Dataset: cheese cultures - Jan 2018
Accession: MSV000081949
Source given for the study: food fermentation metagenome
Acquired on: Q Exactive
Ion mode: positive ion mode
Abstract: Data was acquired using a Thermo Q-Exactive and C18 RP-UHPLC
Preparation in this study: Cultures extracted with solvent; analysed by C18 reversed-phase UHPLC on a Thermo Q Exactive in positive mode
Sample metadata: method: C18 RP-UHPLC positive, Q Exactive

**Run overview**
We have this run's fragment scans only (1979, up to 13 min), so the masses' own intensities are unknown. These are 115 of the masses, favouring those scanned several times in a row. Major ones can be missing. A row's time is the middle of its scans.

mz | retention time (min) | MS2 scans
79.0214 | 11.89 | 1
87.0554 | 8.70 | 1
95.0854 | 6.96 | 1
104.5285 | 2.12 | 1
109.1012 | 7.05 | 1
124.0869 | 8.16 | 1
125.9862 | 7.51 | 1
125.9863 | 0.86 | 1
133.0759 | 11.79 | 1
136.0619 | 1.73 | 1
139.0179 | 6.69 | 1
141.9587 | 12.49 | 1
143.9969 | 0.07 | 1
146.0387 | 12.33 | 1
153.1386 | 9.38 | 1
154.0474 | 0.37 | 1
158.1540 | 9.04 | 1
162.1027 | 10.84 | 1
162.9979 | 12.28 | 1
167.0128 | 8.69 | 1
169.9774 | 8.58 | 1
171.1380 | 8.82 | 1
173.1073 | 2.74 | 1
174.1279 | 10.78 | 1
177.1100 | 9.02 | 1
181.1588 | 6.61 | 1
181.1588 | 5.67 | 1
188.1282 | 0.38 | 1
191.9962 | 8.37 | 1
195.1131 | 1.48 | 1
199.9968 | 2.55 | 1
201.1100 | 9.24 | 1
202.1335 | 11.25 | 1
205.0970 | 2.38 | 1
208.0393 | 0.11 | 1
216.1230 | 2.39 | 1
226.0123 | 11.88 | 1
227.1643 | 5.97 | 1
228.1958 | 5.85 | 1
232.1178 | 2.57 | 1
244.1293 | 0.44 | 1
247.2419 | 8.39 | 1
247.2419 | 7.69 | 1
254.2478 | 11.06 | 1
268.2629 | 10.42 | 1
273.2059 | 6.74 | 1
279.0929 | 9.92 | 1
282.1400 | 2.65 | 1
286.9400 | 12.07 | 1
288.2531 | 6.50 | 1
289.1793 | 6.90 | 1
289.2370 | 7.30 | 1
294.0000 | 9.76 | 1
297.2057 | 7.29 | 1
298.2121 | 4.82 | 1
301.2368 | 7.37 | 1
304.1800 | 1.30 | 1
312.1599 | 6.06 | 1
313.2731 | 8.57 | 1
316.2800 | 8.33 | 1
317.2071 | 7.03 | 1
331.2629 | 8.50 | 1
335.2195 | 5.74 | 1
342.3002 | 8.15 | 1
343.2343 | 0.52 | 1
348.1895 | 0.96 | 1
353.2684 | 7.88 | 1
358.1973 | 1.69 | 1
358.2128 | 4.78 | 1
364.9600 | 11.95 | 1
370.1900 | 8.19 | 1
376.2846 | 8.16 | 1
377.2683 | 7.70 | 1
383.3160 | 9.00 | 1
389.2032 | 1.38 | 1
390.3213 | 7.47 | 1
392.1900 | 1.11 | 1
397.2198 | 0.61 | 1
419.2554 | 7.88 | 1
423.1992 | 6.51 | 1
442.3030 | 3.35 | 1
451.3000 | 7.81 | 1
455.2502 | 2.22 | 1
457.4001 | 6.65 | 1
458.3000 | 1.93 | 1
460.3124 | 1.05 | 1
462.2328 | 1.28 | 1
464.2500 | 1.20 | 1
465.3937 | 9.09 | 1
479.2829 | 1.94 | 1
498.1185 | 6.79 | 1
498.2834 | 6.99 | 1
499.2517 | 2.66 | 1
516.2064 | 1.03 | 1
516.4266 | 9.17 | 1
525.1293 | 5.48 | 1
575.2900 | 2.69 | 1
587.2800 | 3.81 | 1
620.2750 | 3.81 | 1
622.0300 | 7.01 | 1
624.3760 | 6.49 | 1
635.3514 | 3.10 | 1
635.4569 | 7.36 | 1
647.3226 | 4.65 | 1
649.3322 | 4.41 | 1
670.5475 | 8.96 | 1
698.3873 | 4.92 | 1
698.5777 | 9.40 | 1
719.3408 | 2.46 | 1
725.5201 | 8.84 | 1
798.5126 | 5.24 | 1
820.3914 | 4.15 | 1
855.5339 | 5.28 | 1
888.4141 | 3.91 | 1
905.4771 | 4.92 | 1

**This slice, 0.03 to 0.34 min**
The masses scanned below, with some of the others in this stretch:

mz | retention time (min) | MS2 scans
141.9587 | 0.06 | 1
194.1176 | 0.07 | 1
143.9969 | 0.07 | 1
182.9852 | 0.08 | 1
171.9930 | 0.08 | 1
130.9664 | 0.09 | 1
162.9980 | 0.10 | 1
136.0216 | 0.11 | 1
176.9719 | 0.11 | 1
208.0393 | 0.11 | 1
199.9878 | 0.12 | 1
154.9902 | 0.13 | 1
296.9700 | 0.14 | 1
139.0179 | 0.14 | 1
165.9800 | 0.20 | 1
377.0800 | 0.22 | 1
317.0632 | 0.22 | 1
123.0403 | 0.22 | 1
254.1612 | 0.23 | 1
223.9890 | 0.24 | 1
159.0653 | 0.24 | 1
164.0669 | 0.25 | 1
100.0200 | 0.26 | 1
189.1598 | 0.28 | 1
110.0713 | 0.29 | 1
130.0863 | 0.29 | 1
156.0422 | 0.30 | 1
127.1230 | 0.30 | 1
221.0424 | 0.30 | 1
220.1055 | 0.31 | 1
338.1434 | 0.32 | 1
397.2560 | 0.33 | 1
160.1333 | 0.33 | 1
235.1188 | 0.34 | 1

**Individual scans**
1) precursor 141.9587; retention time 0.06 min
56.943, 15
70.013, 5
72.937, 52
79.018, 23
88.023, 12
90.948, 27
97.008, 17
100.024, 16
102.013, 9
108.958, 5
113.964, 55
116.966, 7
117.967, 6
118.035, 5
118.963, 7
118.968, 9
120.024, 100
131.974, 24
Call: Reads as inorganic or metal-containing ion. A better scan would help confirm this. (p = 0.78)

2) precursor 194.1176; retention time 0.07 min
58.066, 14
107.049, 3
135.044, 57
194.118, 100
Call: [M]+ of C11H16NO2; a weak lead is (4-carboxyphenyl)methyl-trimethylazanium, C[N+](C)(C)Cc1ccc(C(=O)O)cc1 or something close to it. (p = 0.52).
Annotated peaks: 58.066 C3H8N+; 107.049 C7H7O+ (C4H9NO lost); 135.044 C8H7O2+ (C3H9N lost); 194.118 C11H16NO2+ precursor
Ranked candidates for C11H16NO2 [M]+: (4-carboxyphenyl)methyl-trimethylazanium, C[N+](C)(C)Cc1ccc(C(=O)O)cc1 (0.35); (3-carboxyphenyl)methyl-trimethylazanium, C[N+](C)(C)Cc1cccc(C(=O)O)c1 (0.06); none of these (0.59)

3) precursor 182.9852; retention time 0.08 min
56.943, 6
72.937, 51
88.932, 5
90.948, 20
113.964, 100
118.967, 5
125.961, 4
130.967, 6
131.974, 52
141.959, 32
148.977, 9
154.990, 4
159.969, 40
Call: Reads as inorganic or metal-containing ion. (p = 0.80)

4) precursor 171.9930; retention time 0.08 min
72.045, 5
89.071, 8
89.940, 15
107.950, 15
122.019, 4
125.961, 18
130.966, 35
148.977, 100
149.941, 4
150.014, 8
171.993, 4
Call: Reads as inorganic or metal-containing ion. (p = 0.80)

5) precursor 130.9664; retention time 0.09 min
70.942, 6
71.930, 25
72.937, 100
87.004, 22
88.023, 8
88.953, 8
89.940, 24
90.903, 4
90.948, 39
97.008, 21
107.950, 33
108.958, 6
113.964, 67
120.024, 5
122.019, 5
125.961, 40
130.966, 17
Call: Reads as inorganic or metal-containing ion. (p = 0.80)

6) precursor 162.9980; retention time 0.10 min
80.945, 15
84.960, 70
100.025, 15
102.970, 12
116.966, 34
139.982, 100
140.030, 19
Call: Reads as inorganic or metal-containing ion. (p = 0.80)

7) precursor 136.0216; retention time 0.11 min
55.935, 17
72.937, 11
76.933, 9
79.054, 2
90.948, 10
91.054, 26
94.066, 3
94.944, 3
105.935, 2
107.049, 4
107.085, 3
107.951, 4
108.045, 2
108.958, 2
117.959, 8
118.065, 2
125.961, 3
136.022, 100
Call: Reads as inorganic or metal-containing ion. (p = 0.80)

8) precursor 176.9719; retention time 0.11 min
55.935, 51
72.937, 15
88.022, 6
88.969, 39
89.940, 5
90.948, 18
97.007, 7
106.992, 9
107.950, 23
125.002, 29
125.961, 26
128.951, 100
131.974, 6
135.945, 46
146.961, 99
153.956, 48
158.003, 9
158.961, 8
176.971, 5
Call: Reads as inorganic or metal-containing ion. (p = 0.80)

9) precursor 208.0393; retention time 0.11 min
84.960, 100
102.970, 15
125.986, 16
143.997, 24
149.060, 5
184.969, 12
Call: Reads as inorganic or metal-containing ion. (p = 0.80)

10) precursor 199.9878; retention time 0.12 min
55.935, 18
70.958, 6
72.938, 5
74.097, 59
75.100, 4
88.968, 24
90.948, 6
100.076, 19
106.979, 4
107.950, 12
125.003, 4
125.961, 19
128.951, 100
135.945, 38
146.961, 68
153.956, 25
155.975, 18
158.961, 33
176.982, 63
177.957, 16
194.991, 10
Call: Reads as inorganic or metal-containing ion. (p = 0.80)

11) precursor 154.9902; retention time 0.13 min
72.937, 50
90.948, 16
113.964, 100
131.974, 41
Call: Reads as inorganic or metal-containing ion. (p = 0.80)

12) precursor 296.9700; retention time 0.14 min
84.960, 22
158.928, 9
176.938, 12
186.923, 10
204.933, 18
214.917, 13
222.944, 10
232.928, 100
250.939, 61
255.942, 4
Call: Reads as inorganic or metal-containing ion. (p = 0.80)

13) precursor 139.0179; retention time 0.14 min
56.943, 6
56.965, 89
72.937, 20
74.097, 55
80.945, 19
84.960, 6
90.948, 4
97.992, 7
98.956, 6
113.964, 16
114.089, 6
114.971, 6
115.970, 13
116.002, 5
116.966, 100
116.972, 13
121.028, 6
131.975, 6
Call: Reads as inorganic or metal-containing ion. (p = 0.80)

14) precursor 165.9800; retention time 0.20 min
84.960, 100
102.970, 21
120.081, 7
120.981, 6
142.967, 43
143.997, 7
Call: Reads as inorganic or metal-containing ion. (p = 0.80)

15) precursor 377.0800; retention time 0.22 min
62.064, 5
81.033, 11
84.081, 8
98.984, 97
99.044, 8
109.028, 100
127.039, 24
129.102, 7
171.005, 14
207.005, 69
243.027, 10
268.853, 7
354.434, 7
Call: By mass alone: 109.028 C6H5O2+, 99.044 C5H7O2+, 84.081 C5H10N+, 81.033 C5H5O+. Formula candidates: C11H18N2NaO11+, score 0.26.

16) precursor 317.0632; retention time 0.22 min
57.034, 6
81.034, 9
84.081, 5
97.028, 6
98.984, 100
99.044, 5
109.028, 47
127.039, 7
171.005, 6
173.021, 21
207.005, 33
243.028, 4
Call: The ion is C9H18O10P+. (p = 1.00).
Annotated peaks: 57.034 C3H5O+; 81.034 C5H5O+; 97.028 C5H5O2+; 98.984 H4O4P+; 99.044 C5H7O2+; 109.028 C6H5O2+; 127.039 C6H7O3+; 171.005 C3H8O6P+; 173.021 C3H10O6P+; 207.005 C6H8O6P+

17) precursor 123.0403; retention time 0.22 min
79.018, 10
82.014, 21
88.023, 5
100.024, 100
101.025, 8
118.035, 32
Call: Probably not a sample metabolite as such: magnesium adduct ion, MgC4H7N2O+. (p = 0.92)

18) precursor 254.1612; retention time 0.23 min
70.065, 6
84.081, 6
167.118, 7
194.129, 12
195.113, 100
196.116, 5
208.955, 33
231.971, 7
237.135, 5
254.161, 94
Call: [M+H]+ of C11H19N5O2; a weak lead is Verpacamide A, NC(N)=NCCCC1NC(=O)C2CCCN2C1=O or something close to it. (p = 0.57). Likely class: Carboxylic acids and derivatives.
Annotated peaks: 70.065 C4H8N+; 84.081 C5H10N+; 167.118 C9H15N2O+ (C2H5N3O lost); 194.129 C10H16N3O+ (CH4N2O lost); 195.113 C10H15N2O2+ (CH5N3 lost); 237.135 C11H17N4O2+ (NH3 lost); 254.161 C11H20N5O2+ precursor

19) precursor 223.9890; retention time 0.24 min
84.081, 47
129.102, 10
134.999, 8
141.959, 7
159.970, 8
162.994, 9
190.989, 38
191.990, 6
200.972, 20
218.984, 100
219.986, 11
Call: Reads as metal adduct ion. (p = 0.58)

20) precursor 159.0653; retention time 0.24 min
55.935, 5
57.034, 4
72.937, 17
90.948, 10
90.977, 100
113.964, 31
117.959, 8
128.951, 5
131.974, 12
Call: Tentative composition C7H11O4+. This spectrum alone may not be enough to confirm it. Some main peaks are unassigned, so the spectrum may be mixed.

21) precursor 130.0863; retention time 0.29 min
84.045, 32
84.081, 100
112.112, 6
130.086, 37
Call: The ion is C6H12NO2+. (p = 1.00). Likely class: Carboxylic acids and derivatives. May be an in-source fragment.
Annotated peaks: 84.045 C4H6NO+ (C2H6O lost); 84.081 C5H10N+ (CH2O2 lost); 130.086 C6H12NO2+ precursor

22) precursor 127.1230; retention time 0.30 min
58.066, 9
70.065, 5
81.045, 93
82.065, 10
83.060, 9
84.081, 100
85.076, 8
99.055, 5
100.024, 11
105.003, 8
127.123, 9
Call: The ion is C7H15N2+. (p = 0.95).
Annotated peaks: 58.066 C3H8N+ (C4H7N lost); 70.065 C4H8N+ (C3H7N lost); 82.065 C5H8N+ (C2H7N lost); 83.060 C4H7N2+ (C3H8 lost); 84.081 C5H10N+ (C2H5N lost); 85.076 C4H9N2+ (C3H6 lost); 127.123 C7H15N2+ precursor

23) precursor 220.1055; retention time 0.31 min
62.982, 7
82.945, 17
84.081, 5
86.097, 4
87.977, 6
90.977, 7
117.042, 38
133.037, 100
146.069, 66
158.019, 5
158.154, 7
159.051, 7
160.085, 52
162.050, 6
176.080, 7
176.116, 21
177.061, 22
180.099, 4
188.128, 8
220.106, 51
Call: Ion C9H15N3NaO2+, likely [M+Na]+ of C9H15N3O2; structure open. (p = 0.95). Likely class: Carboxylic acids and derivatives.
Annotated peaks: 84.081 C5H10N+; 86.097 C5H12N+; 117.042 C5H6N2Na+; 133.037 C5H6N2NaO+ (C4H9NO lost); 146.069 C6H9N3Na+ (C3H6O2 lost); 160.085 C7H11N3Na+ (C2H4O2 lost); 176.080 C7H11N3NaO+ (C2H4O lost); 176.116 C8H15N3Na+ (CO2 lost); 180.099 C8H15NNaO2+ (CN2 lost); 220.106 C9H15N3NaO2+ precursor
Ranked candidates for C9H15N3O2 [M+Na]+: Hercynine, C[N+](C)(C)C(Cc1cnc[nH]1)C(=O)[O-] (0.35); 2-[ethyl(methyl)amino]-3-(1H-imidazol-5-yl)propanoic acid, CCN(C)C(Cc1cnc[nH]1)C(=O)O (0.10); none of these (0.55)

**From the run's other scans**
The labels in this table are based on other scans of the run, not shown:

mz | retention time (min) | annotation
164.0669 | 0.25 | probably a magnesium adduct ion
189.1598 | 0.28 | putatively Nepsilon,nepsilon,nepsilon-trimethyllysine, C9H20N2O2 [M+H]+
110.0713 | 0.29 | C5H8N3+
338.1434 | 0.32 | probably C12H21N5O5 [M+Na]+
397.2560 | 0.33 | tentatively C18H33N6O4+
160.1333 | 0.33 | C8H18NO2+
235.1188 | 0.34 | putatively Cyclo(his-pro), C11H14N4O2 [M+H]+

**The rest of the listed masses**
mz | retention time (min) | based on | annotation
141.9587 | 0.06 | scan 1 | probably an inorganic or metal-containing ion
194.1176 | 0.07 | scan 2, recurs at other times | tentatively (4-carboxyphenyl)methyl-trimethylazanium or an isomer, C11H16NO2 [M]+, usually a lab contaminant (perhaps background, or a peak's tail)
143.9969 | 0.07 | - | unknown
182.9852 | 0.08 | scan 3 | probably an inorganic or metal-containing ion
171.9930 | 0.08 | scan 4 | probably an inorganic or metal-containing ion
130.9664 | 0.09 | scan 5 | probably an inorganic or metal-containing ion
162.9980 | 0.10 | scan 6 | probably an inorganic or metal-containing ion
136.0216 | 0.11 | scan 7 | probably an inorganic or metal-containing ion
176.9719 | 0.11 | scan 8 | probably an inorganic or metal-containing ion
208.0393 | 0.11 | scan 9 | probably an inorganic or metal-containing ion
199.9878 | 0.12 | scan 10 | probably an inorganic or metal-containing ion
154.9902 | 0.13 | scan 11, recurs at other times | probably an inorganic or metal-containing ion (perhaps background, or a peak's tail)
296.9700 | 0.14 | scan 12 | probably an inorganic or metal-containing ion
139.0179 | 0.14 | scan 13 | probably an inorganic or metal-containing ion
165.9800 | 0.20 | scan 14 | probably an inorganic or metal-containing ion
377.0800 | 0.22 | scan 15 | unknown
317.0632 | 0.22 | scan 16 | C9H18O10P+
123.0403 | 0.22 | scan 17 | probably a magnesium adduct ion
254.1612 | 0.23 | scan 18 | tentatively Verpacamide A or an isomer, C11H19N5O2 [M+H]+
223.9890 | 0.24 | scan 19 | probably a metal adduct ion
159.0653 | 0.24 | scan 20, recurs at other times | tentatively C7H11O4+ (the spectrum may be mixed) (perhaps background, or a peak's tail)
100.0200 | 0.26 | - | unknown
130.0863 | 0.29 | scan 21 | C6H12NO2+
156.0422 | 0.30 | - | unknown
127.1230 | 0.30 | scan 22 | C7H15N2+
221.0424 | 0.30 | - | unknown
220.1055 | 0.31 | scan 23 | probably C9H15N3O2 [M+Na]+